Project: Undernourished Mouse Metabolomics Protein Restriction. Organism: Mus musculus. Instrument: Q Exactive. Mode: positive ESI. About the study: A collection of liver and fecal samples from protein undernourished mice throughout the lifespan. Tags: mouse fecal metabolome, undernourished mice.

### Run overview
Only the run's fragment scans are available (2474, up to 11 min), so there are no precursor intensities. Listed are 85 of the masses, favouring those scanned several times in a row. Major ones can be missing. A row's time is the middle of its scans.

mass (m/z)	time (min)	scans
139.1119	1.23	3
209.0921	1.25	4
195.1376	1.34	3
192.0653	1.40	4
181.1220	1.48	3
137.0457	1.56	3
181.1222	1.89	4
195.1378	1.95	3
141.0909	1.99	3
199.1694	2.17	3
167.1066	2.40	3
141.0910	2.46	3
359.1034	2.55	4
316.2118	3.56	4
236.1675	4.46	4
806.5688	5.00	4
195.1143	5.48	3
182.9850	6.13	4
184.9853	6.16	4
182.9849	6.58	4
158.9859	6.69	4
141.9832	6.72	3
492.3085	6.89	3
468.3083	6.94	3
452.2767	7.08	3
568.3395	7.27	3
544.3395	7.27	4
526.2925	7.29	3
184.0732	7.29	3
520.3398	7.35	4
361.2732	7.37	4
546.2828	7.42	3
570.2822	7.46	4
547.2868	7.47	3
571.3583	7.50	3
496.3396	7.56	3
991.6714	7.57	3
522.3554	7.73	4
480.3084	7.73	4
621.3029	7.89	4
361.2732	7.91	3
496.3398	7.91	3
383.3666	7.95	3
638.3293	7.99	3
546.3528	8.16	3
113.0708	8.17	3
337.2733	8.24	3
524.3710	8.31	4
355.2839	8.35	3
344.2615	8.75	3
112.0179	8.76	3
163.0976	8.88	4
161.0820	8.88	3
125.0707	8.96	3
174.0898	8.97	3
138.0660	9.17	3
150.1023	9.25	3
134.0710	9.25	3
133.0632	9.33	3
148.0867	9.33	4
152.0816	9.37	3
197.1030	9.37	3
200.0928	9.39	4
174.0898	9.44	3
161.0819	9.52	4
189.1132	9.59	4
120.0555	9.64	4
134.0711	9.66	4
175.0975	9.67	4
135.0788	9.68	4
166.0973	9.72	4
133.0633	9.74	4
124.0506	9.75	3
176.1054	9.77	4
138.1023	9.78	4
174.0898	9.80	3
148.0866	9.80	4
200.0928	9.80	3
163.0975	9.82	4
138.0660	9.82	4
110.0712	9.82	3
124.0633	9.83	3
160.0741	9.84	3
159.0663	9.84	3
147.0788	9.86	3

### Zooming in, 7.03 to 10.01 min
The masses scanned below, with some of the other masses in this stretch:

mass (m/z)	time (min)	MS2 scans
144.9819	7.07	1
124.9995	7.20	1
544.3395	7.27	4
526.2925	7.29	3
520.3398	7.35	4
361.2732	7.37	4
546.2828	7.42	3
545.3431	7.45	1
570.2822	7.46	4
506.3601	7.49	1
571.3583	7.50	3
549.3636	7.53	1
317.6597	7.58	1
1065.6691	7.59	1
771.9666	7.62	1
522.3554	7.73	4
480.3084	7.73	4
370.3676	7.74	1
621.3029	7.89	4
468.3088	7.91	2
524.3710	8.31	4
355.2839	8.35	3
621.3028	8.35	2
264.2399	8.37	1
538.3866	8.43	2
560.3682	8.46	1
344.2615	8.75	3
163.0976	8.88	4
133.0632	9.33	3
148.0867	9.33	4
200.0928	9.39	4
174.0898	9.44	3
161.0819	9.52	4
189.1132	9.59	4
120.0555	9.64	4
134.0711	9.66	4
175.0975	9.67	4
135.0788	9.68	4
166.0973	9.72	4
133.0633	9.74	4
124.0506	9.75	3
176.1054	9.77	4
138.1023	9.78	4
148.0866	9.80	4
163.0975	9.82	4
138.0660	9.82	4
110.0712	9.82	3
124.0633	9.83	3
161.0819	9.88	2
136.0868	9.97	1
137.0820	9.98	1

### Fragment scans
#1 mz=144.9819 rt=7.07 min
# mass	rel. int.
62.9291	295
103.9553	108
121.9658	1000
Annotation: Likely inorganic or metal-containing ion.

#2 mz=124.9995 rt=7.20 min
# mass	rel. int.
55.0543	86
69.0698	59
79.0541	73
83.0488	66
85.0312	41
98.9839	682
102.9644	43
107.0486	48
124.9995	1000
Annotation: Likely inorganic or metal-containing ion. A better scan would help confirm this.

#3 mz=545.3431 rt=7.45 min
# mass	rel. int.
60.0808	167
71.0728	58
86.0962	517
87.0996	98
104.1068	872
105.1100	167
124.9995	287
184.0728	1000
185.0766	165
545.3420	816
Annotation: Tentatively the lipid LPC 20:4 (C28H50NO7P, [M+H]+). What was isolated is the M+1 isotope of that ion.

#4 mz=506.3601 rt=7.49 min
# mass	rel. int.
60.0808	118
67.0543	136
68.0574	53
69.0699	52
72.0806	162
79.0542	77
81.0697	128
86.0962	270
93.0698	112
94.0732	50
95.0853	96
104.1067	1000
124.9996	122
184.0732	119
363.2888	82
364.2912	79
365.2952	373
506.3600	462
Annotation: Ion C26H53NO6P+, likely [M+H]+ of C26H52NO6P; structure open. Likely class: Glycerophospholipids.

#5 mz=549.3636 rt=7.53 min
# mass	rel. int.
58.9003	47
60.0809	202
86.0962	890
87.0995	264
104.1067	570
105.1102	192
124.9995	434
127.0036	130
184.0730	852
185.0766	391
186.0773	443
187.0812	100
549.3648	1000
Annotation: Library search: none. Formula: undetermined. By mass alone: 104.1067 C5H14NO+, 86.0962 C5H12N+, 60.0809 C3H10N+. Commonly read as 104.1067 (choline), though other structures fit.

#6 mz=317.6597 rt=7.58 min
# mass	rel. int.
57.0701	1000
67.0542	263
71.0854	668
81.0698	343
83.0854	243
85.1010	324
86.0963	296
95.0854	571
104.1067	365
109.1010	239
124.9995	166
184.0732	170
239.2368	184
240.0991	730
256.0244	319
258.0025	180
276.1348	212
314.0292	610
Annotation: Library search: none. Formula: undetermined. By mass alone: 104.1067 C5H14NO+, 95.0854 C7H11+, 81.0698 C6H9+, 71.0854 C5H11+, 57.0701 C4H9+. Commonly read as 104.1067 (choline), though other structures fit.

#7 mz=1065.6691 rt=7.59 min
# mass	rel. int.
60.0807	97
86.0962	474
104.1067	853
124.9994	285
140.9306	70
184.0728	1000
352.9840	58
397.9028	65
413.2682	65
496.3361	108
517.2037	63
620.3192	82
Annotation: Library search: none. Formula: undetermined. By mass alone: 104.1067 C5H14NO+, 86.0962 C5H12N+, 60.0807 C3H10N+. Commonly read as 104.1067 (choline), though other structures fit.

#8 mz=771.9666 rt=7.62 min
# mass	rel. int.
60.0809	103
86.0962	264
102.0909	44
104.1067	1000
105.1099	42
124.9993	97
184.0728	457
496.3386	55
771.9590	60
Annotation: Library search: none. Formula: undetermined. By mass alone: 104.1067 C5H14NO+, 86.0962 C5H12N+, 60.0809 C3H10N+. Commonly read as 104.1067 (choline), though other structures fit.

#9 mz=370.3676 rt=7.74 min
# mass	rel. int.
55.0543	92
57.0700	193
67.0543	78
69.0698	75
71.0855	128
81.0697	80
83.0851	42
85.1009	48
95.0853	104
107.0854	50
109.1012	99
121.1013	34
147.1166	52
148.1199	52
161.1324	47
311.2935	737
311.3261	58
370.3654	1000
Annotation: Likely Choline stearate, CCCCCCCCCCCCCCCCCC(=O)OCC[N+](C)(C)C or a close isomer (C23H48NO2, [M]+). Likely class: Organonitrogen compounds.

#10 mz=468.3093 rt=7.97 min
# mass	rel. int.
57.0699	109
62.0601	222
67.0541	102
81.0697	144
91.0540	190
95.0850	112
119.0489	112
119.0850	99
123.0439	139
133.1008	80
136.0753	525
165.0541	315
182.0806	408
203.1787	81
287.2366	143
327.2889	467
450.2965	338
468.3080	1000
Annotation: Tentatively the lipid FA 20:4 amide of tyrosine (C29H41NO4, [M+H]+).

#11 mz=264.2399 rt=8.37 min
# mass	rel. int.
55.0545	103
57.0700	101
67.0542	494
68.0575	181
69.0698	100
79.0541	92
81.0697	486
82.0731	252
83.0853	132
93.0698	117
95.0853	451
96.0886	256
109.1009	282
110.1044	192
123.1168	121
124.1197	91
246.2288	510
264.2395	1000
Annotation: The ion is C18H31O+. Likely class: Fatty Acyls. What was isolated is the M+1 isotope of that ion.

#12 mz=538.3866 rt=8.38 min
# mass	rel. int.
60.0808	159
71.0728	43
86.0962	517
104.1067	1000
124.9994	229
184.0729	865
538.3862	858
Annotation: lysophosphatidylcholine; LPC 19:0; C27H56NO7P; [M+H]+.

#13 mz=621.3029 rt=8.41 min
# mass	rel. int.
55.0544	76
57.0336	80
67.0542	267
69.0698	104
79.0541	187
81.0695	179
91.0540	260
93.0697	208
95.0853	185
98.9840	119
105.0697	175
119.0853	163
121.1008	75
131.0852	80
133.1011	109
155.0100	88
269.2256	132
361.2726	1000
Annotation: Tentatively the lipid LPI 20:4 (C29H49O12P, [M+H]+).

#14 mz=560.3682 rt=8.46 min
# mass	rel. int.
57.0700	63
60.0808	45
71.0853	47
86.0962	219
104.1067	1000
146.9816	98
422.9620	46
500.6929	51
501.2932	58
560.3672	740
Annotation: Appears at about the same time as scan 12, and the two masses fit one molecule, C27H56NO7P, as [M+H]+ there and [M+Na]+ here. Likely the lipid LPC 19:0 (C27H56NO7P, [M+Na]+).

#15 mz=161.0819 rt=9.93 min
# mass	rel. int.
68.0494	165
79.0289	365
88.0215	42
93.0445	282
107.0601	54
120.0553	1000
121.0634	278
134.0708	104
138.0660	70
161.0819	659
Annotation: The ion is C8H9N4+.

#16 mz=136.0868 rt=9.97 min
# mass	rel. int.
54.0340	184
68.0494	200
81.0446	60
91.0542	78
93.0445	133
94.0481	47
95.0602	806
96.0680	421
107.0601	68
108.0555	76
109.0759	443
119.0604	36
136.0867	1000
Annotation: The ion is C7H10N3+.

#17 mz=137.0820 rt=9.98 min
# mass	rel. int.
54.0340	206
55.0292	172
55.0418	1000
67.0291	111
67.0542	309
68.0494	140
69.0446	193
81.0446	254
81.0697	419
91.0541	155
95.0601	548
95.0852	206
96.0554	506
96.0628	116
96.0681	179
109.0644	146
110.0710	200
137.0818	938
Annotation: The ion is C6H9N4+.

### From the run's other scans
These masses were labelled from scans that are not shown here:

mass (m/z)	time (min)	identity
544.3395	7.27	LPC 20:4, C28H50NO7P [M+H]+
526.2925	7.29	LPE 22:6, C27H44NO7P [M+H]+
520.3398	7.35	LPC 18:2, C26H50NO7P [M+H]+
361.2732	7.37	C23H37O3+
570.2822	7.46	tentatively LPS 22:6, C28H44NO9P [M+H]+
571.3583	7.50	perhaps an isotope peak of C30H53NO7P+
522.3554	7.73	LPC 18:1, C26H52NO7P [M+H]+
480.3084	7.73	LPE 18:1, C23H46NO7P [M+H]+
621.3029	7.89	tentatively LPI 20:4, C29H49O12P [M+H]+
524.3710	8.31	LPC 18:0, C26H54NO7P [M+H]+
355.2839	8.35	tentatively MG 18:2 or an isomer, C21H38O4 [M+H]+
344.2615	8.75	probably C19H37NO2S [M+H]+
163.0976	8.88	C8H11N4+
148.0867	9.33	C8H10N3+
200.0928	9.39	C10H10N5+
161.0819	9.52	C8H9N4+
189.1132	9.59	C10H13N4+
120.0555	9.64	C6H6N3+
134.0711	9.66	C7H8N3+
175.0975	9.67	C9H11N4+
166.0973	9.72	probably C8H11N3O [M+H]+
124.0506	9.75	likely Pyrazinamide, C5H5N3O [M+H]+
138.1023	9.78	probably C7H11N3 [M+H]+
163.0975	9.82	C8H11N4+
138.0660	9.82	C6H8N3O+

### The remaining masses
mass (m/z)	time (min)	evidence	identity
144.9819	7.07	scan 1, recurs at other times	probably an inorganic or metal-containing ion (perhaps background, or a peak's tail)
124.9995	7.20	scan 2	probably an inorganic or metal-containing ion
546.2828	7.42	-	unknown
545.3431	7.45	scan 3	perhaps an isotope peak of C28H51NO7P+
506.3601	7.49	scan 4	probably C26H52NO6P [M+H]+
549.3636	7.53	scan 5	unknown
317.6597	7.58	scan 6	unknown
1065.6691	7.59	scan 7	unknown
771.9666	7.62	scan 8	unknown
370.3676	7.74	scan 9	likely Choline stearate or an isomer, C23H48NO2 [M]+
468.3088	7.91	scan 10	tentatively FA 20:4 amide of tyrosine, C29H41NO4 [M+H]+
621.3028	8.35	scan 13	tentatively LPI 20:4, C29H49O12P [M+H]+
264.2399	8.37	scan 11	perhaps an isotope peak of C18H31O+
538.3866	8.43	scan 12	LPC 19:0, C27H56NO7P [M+H]+
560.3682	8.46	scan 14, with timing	probably [M+Na]+ of the molecule that gives 538.3866 (LPC 19:0)
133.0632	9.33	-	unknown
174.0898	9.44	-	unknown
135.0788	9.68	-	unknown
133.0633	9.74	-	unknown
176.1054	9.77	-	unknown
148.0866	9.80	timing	probably [M+H-H2O]+ of the molecule that gives 166.0973 (C8H11N3O)
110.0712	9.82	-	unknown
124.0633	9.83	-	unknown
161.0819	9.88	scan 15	C8H9N4+
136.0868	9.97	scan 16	C7H10N3+
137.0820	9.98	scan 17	C6H9N4+

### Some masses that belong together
- At 8.43 min, 2 masses probably come from one molecule, LPC 19:0 (C27H56NO7P): 538.3866 [M+H]+ and 560.3682 [M+Na]+.
- At 9.72 min, 2 masses probably come from one molecule, C8H11N3O: 166.0973 [M+H]+ and 148.0866 [M+H-H2O]+.